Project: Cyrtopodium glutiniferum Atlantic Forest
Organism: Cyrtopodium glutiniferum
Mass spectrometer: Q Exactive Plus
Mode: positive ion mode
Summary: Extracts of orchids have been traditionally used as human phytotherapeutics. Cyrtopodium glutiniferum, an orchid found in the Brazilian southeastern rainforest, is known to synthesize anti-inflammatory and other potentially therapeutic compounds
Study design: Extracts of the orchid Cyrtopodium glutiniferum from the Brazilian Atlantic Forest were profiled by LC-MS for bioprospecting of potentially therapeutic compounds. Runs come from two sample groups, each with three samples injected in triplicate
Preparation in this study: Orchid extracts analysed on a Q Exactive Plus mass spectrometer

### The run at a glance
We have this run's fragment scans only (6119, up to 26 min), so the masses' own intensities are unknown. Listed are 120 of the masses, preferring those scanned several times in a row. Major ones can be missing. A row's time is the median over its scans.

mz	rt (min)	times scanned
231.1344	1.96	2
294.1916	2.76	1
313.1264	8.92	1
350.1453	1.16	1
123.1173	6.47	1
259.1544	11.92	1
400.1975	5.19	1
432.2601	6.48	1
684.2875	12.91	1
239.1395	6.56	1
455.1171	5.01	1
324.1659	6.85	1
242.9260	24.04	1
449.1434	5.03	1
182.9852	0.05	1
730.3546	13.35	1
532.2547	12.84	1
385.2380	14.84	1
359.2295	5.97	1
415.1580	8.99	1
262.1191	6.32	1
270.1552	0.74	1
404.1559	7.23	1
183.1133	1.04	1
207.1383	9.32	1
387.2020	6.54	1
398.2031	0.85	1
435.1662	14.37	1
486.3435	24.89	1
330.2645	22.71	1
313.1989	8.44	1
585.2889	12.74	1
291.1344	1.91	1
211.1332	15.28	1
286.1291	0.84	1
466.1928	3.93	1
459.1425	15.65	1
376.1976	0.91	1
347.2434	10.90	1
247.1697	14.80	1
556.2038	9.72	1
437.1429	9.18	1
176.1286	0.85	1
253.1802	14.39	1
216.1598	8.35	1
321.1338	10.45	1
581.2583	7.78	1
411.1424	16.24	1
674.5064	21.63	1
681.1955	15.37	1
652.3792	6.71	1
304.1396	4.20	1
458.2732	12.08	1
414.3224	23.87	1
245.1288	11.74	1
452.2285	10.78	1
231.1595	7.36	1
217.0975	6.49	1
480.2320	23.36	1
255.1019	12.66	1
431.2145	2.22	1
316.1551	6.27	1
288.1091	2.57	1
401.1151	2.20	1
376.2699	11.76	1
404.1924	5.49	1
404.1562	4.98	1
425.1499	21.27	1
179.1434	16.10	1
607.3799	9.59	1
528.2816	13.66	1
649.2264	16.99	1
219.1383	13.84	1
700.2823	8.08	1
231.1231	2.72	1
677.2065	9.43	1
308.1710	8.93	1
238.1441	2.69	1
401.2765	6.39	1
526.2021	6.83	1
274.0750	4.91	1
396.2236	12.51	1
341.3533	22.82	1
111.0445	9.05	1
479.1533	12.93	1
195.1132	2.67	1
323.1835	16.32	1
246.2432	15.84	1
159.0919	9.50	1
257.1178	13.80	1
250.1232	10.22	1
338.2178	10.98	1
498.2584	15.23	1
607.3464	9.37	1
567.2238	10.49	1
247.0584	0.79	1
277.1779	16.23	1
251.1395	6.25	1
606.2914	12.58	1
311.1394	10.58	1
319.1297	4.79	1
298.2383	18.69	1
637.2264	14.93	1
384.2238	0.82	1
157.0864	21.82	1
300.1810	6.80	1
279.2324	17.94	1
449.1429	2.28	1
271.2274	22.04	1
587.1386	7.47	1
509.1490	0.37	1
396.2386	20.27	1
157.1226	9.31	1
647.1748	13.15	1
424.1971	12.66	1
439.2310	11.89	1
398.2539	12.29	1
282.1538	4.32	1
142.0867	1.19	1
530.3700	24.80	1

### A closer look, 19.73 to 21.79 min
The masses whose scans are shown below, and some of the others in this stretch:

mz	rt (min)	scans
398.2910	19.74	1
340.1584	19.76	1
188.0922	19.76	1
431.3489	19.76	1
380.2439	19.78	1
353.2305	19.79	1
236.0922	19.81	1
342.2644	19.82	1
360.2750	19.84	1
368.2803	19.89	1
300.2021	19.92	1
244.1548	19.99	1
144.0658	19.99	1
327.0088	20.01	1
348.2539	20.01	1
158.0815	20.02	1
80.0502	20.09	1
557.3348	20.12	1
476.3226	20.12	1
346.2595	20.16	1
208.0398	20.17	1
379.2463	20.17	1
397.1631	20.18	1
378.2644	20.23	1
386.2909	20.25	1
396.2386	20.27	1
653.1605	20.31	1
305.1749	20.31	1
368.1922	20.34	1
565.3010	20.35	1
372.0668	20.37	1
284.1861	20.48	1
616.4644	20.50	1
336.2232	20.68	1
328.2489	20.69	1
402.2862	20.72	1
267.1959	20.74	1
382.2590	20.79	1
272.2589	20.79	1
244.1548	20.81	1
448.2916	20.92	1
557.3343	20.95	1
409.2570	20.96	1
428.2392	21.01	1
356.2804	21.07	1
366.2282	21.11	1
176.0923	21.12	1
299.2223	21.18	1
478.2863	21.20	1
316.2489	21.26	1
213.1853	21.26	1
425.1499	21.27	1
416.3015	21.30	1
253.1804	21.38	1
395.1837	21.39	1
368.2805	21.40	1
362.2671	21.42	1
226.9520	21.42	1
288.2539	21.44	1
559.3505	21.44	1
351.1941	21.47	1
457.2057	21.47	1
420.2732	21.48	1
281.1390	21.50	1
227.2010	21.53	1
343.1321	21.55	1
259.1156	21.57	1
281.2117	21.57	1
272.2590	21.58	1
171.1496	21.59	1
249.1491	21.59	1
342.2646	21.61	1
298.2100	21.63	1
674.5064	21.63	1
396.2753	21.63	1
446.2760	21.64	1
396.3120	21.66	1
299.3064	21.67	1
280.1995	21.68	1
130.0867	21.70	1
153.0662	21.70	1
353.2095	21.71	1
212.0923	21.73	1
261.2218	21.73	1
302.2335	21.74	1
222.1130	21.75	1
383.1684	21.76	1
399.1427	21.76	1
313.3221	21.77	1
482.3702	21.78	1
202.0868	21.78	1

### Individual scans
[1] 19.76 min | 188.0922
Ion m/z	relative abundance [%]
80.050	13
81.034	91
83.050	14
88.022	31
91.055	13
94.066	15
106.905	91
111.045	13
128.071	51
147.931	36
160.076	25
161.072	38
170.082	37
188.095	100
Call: Precursor loses H2O to 170.082, C2H4O2 to 128.071. Fragments with one fitting formula: 170.082 C8H12NO3+, 128.071 C6H10NO2+, 111.045 C6H7O2+, 94.066 C6H8N+, 83.050 C5H7O+, 81.034 C5H5O+.

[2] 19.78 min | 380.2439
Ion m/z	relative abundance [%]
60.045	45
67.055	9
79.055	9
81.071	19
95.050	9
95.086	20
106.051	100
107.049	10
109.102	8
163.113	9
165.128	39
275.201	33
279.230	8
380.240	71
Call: Fragments with one fitting formula: 165.128 C11H17O+, 163.113 C11H15O+, 109.102 C8H13+, 107.049 C7H7O+, 106.051 C3H8NO3+, 95.086 C7H11+, 95.050 C6H7O+, 81.071 C6H9+, 79.055 C6H7+, 67.055 C5H7+.

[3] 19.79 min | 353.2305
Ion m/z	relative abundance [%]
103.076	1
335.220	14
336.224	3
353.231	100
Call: Ion formula C18H34NaO5+; adduct and structure open.

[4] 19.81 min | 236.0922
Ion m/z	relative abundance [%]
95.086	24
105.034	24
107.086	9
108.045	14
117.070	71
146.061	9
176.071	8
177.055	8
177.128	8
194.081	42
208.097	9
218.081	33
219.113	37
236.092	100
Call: C12H14NO4+; most likely C12H13NO4 as [M+H]+. No structure assigned. Estimated probability 0.84.
Fragment ions: m/z 95.086 C7H11+; m/z 105.034 C7H5O+; m/z 107.086 C8H11+; m/z 108.045 C6H6NO+; m/z 117.070 C9H9+; m/z 146.061 C9H8NO+; m/z 176.071 C10H10NO2+; m/z 177.055 C10H9O3+; m/z 194.081 C10H12NO3+; m/z 208.097 C11H14NO3+; m/z 236.092 C12H14NO4+ precursor

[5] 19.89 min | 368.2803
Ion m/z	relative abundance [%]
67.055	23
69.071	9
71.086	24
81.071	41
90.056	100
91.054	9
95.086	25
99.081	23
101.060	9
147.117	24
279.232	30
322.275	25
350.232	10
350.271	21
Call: Precursor loses H2O to 350.271, CH2O2 to 322.275. Fragments with one fitting formula: 147.117 C11H15+, 101.060 C5H9O2+, 99.081 C6H11O+, 95.086 C7H11+, 91.054 C7H7+, 90.056 C3H8NO2+, 81.071 C6H9+, 71.086 C5H11+, 69.071 C5H9+, 67.055 C5H7+.

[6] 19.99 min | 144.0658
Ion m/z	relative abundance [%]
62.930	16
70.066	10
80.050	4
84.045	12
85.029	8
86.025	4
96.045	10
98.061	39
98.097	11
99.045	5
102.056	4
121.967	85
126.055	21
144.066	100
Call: Ion formula C6H10NO3+; adduct and structure open.

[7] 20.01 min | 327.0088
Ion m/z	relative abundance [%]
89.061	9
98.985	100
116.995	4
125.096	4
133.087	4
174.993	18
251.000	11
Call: Ion formula probably C9H19Cl3O4P+.

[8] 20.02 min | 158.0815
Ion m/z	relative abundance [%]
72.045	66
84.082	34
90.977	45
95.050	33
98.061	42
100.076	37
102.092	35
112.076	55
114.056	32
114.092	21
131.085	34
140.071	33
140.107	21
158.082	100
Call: C7H12NO3+; most likely C7H11NO3 as [M+H]+. No structure assigned. Estimated probability 0.73.
Fragment ions: m/z 72.045 C3H6NO+; m/z 84.082 C5H10N+; m/z 95.050 C6H7O+; m/z 98.061 C5H8NO+; m/z 100.076 C5H10NO+; m/z 102.092 C5H12NO+; m/z 112.076 C6H10NO+; m/z 114.056 C5H8NO2+; m/z 114.092 C6H12NO+; m/z 140.071 C7H10NO2+; m/z 158.082 C7H12NO3+ precursor

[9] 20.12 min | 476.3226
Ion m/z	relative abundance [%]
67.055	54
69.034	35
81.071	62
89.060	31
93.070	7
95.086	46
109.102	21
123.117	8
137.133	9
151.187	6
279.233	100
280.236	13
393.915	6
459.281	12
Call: Ion formula probably C24H46NO8+. Estimated probability 0.51.
Fragment ions: m/z 67.055 C5H7+; m/z 69.034 C4H5O+; m/z 81.071 C6H9+; m/z 89.060 C4H9O2+; m/z 93.070 C7H9+; m/z 95.086 C7H11+; m/z 109.102 C8H13+; m/z 123.117 C9H15+; m/z 137.133 C10H17+; m/z 279.233 C18H31O2+

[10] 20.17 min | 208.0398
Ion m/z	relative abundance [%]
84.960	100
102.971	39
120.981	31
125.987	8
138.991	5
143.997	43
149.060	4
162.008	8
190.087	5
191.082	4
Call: Probably not a sample metabolite as such: calcium adduct ion, CaC7H10N3O2+. Estimated probability 0.80.

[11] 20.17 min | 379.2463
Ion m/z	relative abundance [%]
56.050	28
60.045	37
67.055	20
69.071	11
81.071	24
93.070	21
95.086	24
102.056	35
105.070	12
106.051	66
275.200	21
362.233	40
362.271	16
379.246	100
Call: Fragments with one fitting formula: 106.051 C3H8NO3+, 105.070 C8H9+, 102.056 C4H8NO2+, 95.086 C7H11+, 93.070 C7H9+, 81.071 C6H9+, 69.071 C5H9+, 67.055 C5H7+, 56.050 C3H6N+.

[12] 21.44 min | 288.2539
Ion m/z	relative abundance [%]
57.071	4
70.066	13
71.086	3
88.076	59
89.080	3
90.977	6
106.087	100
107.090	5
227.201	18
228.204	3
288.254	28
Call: Putatively Lauryl diethanolamide (C16H33NO3, [M+H]+): CCCCCCCCCCCC(=O)N(CCO)CCO Chain isomers are possible. Class: Lipids and lipid-like molecules > Fatty Acyls.
Fragment ions: m/z 57.071 C4H9+; m/z 70.066 C4H8N+; m/z 71.086 C5H11+; m/z 88.076 C4H10NO+; m/z 106.087 C4H12NO2+; m/z 227.201 C14H27O2+; m/z 288.254 C16H34NO3+ precursor

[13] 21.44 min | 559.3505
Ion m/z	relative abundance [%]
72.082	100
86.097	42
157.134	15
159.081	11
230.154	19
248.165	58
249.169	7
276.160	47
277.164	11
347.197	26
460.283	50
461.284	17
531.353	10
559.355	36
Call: C30H47N4O6+; most likely C30H46N4O6 as [M+H]+. No structure assigned. Estimated probability 0.98. Likely class: Peptidomimetics.
Fragment ions: m/z 72.082 C4H10N+; m/z 86.097 C5H12N+; m/z 157.134 C8H17N2O+; m/z 159.081 C11H11O+; m/z 230.154 C15H20NO+; m/z 248.165 C15H22NO2+; m/z 276.160 C16H22NO3+; m/z 460.283 C25H38N3O5+; m/z 559.355 C30H47N4O6+ precursor

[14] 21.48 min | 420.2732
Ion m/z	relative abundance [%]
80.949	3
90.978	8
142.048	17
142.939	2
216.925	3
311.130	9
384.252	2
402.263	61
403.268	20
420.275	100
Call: C22H39NNaO5+; most likely C22H39NO5 as [M+Na]+. No structure assigned. Estimated probability 0.98.
Fragment ions: m/z 142.048 C4H9NNaO3+; m/z 402.263 C22H37NNaO4+; m/z 420.275 C22H39NNaO5+ precursor

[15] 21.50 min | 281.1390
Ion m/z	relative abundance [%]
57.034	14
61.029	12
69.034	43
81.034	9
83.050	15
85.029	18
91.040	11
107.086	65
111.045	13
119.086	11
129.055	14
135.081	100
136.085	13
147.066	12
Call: Ion formula C15H21O5+; adduct and structure open. Estimated probability 1.00.
Fragment ions: m/z 57.034 C3H5O+; m/z 61.029 C2H5O2+; m/z 69.034 C4H5O+; m/z 81.034 C5H5O+; m/z 83.050 C5H7O+; m/z 85.029 C4H5O2+; m/z 91.040 C3H7O3+; m/z 107.086 C8H11+; m/z 111.045 C6H7O2+; m/z 119.086 C9H11+; m/z 129.055 C6H9O3+; m/z 135.081 C9H11O+; m/z 147.066 C6H11O4+
Ranked candidates for C15H22O6 [M+H-H2O]+: Cc1ccc(C2OC(CO)C(O)C(C(O)CO)O2)cc1C, p=0.27; Cc1ccc(C2OCC(O)C(C(O)C(O)CO)O2)cc1C, p=0.09; Cc1ccc(C2OCC(O)C(C(O)C(O)CO)O2)c(C)c1, p=0.07; none of these, p=0.57

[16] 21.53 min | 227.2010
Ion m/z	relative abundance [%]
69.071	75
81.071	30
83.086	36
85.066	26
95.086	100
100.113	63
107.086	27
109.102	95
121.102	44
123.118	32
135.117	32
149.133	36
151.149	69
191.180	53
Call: C14H27O2+; most likely C14H26O2 as [M+H]+. No structure assigned. Estimated probability 0.93.
Fragment ions: m/z 69.071 C5H9+; m/z 81.071 C6H9+; m/z 83.086 C6H11+; m/z 85.066 C5H9O+; m/z 95.086 C7H11+; m/z 107.086 C8H11+; m/z 109.102 C8H13+; m/z 121.102 C9H13+; m/z 123.118 C9H15+; m/z 149.133 C11H17+; m/z 151.149 C11H19+; m/z 191.180 C14H23+

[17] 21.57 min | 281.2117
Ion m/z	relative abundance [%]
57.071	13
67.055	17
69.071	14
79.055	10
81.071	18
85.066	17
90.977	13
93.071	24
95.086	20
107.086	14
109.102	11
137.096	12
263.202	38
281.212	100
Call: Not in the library, but it fragments like FA 18:3;O offset by -14.0157 = -CH2. That gives C17H28O3 ([M+H]+). The formula is firmer than the structure.
Fragment ions: m/z 57.071 C4H9+; m/z 67.055 C5H7+; m/z 69.071 C5H9+; m/z 79.055 C6H7+; m/z 81.071 C6H9+; m/z 85.066 C5H9O+; m/z 93.071 C7H9+; m/z 95.086 C7H11+; m/z 107.086 C8H11+; m/z 109.102 C8H13+; m/z 137.096 C9H13O+; m/z 263.202 C17H27O2+; m/z 281.212 C17H29O3+ precursor

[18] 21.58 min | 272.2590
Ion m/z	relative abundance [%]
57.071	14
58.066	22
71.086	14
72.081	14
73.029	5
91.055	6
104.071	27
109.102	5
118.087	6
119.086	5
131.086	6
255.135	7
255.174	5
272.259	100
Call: C16H34NO2+; most likely C16H33NO2 as [M+H]+. No structure assigned. Estimated probability 0.91. Likely class: Carboxylic acids and derivatives.
Fragment ions: m/z 57.071 C4H9+; m/z 58.066 C3H8N+; m/z 71.086 C5H11+; m/z 72.081 C4H10N+; m/z 73.029 C3H5O2+; m/z 91.055 C7H7+; m/z 104.071 C4H10NO2+; m/z 109.102 C8H13+; m/z 118.087 C5H12NO2+; m/z 119.086 C9H11+; m/z 272.259 C16H34NO2+ precursor

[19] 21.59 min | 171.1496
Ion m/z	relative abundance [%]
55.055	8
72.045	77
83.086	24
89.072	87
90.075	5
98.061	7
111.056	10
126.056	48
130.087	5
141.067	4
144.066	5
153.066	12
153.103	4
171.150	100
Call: C9H19N2O+; most likely C9H18N2O as [M+H]+. No structure assigned. Estimated probability 0.95.
Fragment ions: m/z 55.055 C4H7+; m/z 72.045 C3H6NO+; m/z 83.086 C6H11+; m/z 89.072 C3H9N2O+; m/z 98.061 C5H8NO+; m/z 171.150 C9H19N2O+ precursor
Ranked candidates for C9H18N2O [M+H]+: 3-Cyclohexyl-1,1-dimethylurea, CN(C)C(=O)NC1CCCCC1, p=0.20; none of these, p=0.80

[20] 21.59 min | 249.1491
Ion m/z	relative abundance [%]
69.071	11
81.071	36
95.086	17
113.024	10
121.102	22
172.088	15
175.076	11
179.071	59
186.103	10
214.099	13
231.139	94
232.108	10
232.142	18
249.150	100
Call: Ion formula C15H21O3+; adduct and structure open. Estimated probability 1.00.
Fragment ions: m/z 69.071 C5H9+; m/z 81.071 C6H9+; m/z 95.086 C7H11+; m/z 113.024 C5H5O3+; m/z 121.102 C9H13+; m/z 175.076 C11H11O2+; m/z 179.071 C10H11O3+; m/z 231.139 C15H19O2+; m/z 249.150 C15H21O3+ precursor

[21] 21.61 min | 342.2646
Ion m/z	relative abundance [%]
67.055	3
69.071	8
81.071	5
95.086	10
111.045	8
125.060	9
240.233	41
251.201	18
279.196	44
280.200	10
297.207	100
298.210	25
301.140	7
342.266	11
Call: Ion formula C19H36NO4+; adduct and structure open. Estimated probability 1.00.
Fragment ions: m/z 69.071 C5H9+; m/z 81.071 C6H9+; m/z 95.086 C7H11+; m/z 111.045 C6H7O2+; m/z 125.060 C7H9O2+; m/z 240.233 C15H30NO+; m/z 251.201 C16H27O2+; m/z 279.196 C17H27O3+; m/z 297.207 C17H29O4+; m/z 342.266 C19H36NO4+ precursor

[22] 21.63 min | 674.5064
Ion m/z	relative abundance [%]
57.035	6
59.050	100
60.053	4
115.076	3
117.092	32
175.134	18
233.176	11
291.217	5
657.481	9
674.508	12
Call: Best structure, with high confidence: PPG (11), CC(O)COC(C)COC(C)COC(C)COC(C)COC(C)COC(C)COC(C)COC(C)COC(C)COC(C)CO (C33H68O12, [M+NH4]+). Estimated probability 0.94. Likely class: Organooxygen compounds.
Fragment ions: m/z 57.035 C3H5O+; m/z 59.050 C3H7O+; m/z 117.092 C6H13O2+; m/z 175.134 C9H19O3+; m/z 233.176 C12H25O4+; m/z 657.481 C33H69O12+; m/z 674.508 C33H72NO12+ precursor
Ranked candidates for C33H68O12 [M+NH4]+: PPG (11), CC(O)COC(C)COC(C)COC(C)COC(C)COC(C)COC(C)COC(C)COC(C)COC(C)COC(C)CO, p=0.94; none of these, p=0.06

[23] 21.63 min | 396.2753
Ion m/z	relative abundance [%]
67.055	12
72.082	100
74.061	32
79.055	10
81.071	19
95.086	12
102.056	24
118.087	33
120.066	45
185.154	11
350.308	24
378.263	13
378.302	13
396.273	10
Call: C22H38NO5+; most likely C22H37NO5 as [M+H]+. No structure assigned. Estimated probability 0.70. Likely class: Carboxylic acids and derivatives. This scan alone may not settle the call.
Fragment ions: m/z 67.055 C5H7+; m/z 72.082 C4H10N+; m/z 74.061 C3H8NO+; m/z 79.055 C6H7+; m/z 81.071 C6H9+; m/z 95.086 C7H11+; m/z 102.056 C4H8NO2+; m/z 118.087 C5H12NO2+; m/z 120.066 C4H10NO3+; m/z 185.154 C11H21O2+; m/z 396.273 C22H38NO5+ precursor

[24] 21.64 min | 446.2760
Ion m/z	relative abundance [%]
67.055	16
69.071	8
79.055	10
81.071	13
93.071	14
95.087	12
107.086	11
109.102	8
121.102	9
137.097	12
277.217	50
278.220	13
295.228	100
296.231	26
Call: C22H40NO8+; most likely C22H36O8 as [M+NH4]+. No structure assigned. Estimated probability 0.82.
Fragment ions: m/z 67.055 C5H7+; m/z 69.071 C5H9+; m/z 79.055 C6H7+; m/z 81.071 C6H9+; m/z 93.071 C7H9+; m/z 95.087 C7H11+; m/z 107.086 C8H11+; m/z 109.102 C8H13+; m/z 121.102 C9H13+; m/z 137.097 C9H13O+; m/z 277.217 C18H29O2+; m/z 295.228 C18H31O3+

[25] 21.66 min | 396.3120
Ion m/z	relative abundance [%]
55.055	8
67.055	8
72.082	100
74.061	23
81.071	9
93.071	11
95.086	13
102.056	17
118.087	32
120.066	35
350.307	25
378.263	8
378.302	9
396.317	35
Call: Ion formula C23H42NO4+; adduct and structure open. Estimated probability 1.00. Likely class: Carboxylic acids and derivatives.
Fragment ions: m/z 55.055 C4H7+; m/z 67.055 C5H7+; m/z 72.082 C4H10N+; m/z 74.061 C3H8NO+; m/z 81.071 C6H9+; m/z 93.071 C7H9+; m/z 95.086 C7H11+; m/z 102.056 C4H8NO2+; m/z 118.087 C5H12NO2+; m/z 120.066 C4H10NO3+; m/z 350.307 C22H40NO2+; m/z 378.302 C23H40NO3+; m/z 396.317 C23H42NO4+ precursor

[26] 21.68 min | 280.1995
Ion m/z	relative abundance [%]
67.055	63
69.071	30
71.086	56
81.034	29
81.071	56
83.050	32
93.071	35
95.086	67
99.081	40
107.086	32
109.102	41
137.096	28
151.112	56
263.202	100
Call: Ion formula probably C17H27O3+. The selected precursor is its M+1 isotope peak. Estimated probability 0.56.

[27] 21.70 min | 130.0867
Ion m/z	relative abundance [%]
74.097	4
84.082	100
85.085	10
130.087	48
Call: Ion formula C6H12NO2+; adduct and structure open. Estimated probability 1.00.
Fragment ions: m/z 84.082 C5H10N+; m/z 130.087 C6H12NO2+ precursor

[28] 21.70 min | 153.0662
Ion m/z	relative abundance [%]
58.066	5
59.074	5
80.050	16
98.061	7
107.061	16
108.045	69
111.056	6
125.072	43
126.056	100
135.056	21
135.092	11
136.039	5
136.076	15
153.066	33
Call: Ion formula C7H9N2O2+; adduct and structure open. Estimated probability 0.99.
Fragment ions: m/z 80.050 C5H6N+; m/z 98.061 C5H8NO+; m/z 107.061 C6H7N2+; m/z 108.045 C6H6NO+; m/z 111.056 C5H7N2O+; m/z 125.072 C6H9N2O+; m/z 126.056 C6H8NO2+; m/z 135.056 C7H7N2O+; m/z 136.039 C7H6NO2+; m/z 153.066 C7H9N2O2+ precursor

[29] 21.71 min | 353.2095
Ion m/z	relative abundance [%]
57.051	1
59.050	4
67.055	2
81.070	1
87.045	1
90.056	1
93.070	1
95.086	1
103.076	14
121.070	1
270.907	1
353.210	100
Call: Candidate ion formulas, none certain: C16H34O6P+ 0.70; C21H30NaO3+ 0.18. The first would be C16H33O6P as [M+H]+. If C16H34O6P+: fragments: 103.076 C5H11O2+, 95.086 C7H11+, 93.070 C7H9+, 87.045 C4H7O2+, 81.070 C6H9+, 67.055 C5H7+, 59.050 C3H7O+.

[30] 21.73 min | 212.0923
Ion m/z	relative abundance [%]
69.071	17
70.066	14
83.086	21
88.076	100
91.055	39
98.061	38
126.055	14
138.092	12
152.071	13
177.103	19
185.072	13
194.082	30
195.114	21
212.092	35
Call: Ion formula C10H14NO4+; adduct and structure open. Estimated probability 0.99.
Fragment ions: m/z 69.071 C5H9+; m/z 70.066 C4H8N+; m/z 83.086 C6H11+; m/z 88.076 C4H10NO+; m/z 91.055 C7H7+; m/z 98.061 C5H8NO+; m/z 126.055 C6H8NO2+; m/z 138.092 C8H12NO+; m/z 152.071 C8H10NO2+; m/z 194.082 C10H12NO3+; m/z 212.092 C10H14NO4+ precursor

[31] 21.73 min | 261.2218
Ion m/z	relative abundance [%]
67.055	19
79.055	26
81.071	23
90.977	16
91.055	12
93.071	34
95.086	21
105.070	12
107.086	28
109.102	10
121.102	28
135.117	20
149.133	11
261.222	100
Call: Ion formula C18H29O+; adduct and structure open. Estimated probability 1.00.
Fragment ions: m/z 67.055 C5H7+; m/z 79.055 C6H7+; m/z 81.071 C6H9+; m/z 91.055 C7H7+; m/z 93.071 C7H9+; m/z 95.086 C7H11+; m/z 105.070 C8H9+; m/z 107.086 C8H11+; m/z 109.102 C8H13+; m/z 121.102 C9H13+; m/z 135.117 C10H15+; m/z 149.133 C11H17+; m/z 261.222 C18H29O+ precursor

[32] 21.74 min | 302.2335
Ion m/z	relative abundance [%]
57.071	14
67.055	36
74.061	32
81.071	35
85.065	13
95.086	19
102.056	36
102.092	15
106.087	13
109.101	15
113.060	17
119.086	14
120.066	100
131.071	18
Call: Ion formula C16H32NO4+; adduct and structure open. Estimated probability 0.99.
Fragment ions: m/z 57.071 C4H9+; m/z 67.055 C5H7+; m/z 74.061 C3H8NO+; m/z 81.071 C6H9+; m/z 85.065 C5H9O+; m/z 95.086 C7H11+; m/z 102.056 C4H8NO2+; m/z 102.092 C5H12NO+; m/z 106.087 C4H12NO2+; m/z 109.101 C8H13+; m/z 113.060 C6H9O2+; m/z 119.086 C9H11+; m/z 120.066 C4H10NO3+; m/z 131.071 C6H11O3+
Ranked candidates for C16H31NO4 [M+H]+: Thr-C12:0, CCCCCCCCCCCC(=O)NC(C(=O)O)C(C)O, p=0.15; none of these, p=0.85

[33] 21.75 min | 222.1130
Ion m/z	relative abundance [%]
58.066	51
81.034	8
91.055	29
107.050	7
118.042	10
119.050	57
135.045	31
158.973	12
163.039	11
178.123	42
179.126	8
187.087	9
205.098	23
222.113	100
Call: Ion formula C12H16NO3+; adduct and structure open. Estimated probability 1.00.
Fragment ions: m/z 58.066 C3H8N+; m/z 81.034 C5H5O+; m/z 91.055 C7H7+; m/z 107.050 C7H7O+; m/z 118.042 C8H6O+•; m/z 119.050 C8H7O+; m/z 135.045 C8H7O2+; m/z 163.039 C9H7O3+; m/z 178.123 C11H16NO+; m/z 222.113 C12H16NO3+ precursor

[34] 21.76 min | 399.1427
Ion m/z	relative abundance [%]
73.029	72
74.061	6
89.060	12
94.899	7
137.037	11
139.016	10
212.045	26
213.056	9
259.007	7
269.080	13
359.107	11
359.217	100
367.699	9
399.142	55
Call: Fragments with one fitting formula: 89.060 C4H9O2+, 73.029 C3H5O2+.

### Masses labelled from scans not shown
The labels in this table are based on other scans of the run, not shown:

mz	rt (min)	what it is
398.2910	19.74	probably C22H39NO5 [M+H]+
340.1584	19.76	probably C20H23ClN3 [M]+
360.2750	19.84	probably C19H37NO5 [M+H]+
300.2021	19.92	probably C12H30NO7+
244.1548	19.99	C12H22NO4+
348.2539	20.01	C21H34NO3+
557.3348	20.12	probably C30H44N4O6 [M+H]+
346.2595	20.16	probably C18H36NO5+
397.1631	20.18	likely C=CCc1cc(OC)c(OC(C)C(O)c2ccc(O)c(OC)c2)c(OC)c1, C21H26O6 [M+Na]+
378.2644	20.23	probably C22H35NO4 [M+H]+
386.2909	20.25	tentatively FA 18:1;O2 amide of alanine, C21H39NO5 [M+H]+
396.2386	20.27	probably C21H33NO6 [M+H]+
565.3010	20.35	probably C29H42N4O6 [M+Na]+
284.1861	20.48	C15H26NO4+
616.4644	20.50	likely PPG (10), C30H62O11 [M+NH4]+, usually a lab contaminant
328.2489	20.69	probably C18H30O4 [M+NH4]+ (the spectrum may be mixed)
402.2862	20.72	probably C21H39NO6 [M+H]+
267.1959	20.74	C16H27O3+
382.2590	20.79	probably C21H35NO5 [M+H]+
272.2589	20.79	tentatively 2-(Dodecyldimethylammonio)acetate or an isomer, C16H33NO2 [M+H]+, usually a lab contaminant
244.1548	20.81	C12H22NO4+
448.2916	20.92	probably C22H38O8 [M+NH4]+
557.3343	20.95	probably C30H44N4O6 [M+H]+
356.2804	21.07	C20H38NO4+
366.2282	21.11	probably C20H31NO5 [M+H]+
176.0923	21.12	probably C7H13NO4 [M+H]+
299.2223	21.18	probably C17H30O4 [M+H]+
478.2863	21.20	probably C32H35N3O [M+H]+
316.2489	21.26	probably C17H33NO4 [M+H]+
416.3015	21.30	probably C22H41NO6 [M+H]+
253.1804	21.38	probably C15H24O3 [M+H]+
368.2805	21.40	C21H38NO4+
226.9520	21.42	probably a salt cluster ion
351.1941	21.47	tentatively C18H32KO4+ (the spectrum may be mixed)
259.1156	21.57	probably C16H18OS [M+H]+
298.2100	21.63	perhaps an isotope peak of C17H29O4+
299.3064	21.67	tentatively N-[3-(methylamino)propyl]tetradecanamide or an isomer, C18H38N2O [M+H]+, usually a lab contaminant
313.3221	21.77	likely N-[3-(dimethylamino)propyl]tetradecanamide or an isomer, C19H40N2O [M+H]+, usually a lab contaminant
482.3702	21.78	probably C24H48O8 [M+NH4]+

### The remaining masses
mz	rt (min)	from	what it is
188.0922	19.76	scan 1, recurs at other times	not assigned (perhaps background, or a peak's tail)
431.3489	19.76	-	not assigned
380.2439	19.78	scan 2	not assigned
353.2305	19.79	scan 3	probably C18H34NaO5+
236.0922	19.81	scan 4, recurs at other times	probably C12H13NO4 [M+H]+ (perhaps background, or a peak's tail)
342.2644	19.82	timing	probably [M+H-H2O]+ of the molecule that gives 360.2750 (C19H37NO5)
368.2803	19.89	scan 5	not assigned
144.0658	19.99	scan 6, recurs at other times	probably C6H10NO3+ (perhaps background, or a peak's tail)
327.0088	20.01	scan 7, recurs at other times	tentatively C9H19Cl3O4P+ (perhaps background, or a peak's tail)
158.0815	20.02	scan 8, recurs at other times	probably C7H11NO3 [M+H]+ (perhaps background, or a peak's tail)
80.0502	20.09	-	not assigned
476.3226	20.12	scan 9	tentatively C24H46NO8+
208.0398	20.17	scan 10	probably a calcium adduct ion
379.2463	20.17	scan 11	not assigned
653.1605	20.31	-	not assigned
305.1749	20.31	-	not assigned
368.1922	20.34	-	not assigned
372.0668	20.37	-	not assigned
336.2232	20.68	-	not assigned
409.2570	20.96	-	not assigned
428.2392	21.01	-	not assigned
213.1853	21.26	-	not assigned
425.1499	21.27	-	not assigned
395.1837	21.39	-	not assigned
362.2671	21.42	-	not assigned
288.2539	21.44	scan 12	putatively Lauryl diethanolamide or an isomer, C16H33NO3 [M+H]+, usually a lab contaminant
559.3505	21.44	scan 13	probably C30H46N4O6 [M+H]+
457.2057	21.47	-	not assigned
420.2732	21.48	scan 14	probably C22H39NO5 [M+Na]+
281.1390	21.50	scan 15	C15H21O5+
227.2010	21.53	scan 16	probably C14H26O2 [M+H]+
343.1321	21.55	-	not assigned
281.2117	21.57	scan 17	probably C17H28O3 [M+H]+
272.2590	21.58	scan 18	probably C16H33NO2 [M+H]+
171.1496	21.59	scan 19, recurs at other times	probably C9H18N2O [M+H]+ (perhaps background, or a peak's tail)
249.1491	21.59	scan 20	C15H21O3+
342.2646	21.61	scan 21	C19H36NO4+
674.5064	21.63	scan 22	PPG (11), C33H68O12 [M+NH4]+, usually a lab contaminant
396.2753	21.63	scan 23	probably C22H37NO5 [M+H]+
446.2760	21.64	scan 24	probably C22H36O8 [M+NH4]+
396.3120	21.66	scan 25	C23H42NO4+
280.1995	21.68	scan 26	perhaps an isotope peak of C17H27O3+
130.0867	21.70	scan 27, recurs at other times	C6H12NO2+ (perhaps background, or a peak's tail)
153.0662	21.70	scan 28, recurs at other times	C7H9N2O2+ (perhaps background, or a peak's tail)
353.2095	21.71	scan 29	not assigned
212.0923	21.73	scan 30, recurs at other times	C10H14NO4+ (perhaps background, or a peak's tail)
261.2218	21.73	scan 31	C18H29O+
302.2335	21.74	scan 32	C16H32NO4+
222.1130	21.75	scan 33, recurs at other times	C12H16NO3+ (perhaps background, or a peak's tail)
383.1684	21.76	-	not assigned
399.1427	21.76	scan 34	not assigned
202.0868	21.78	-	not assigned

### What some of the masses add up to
- At 19.84 min, 2 masses probably come from one molecule, C19H37NO5: 360.2750 [M+H]+ and 342.2644 [M+H-H2O]+.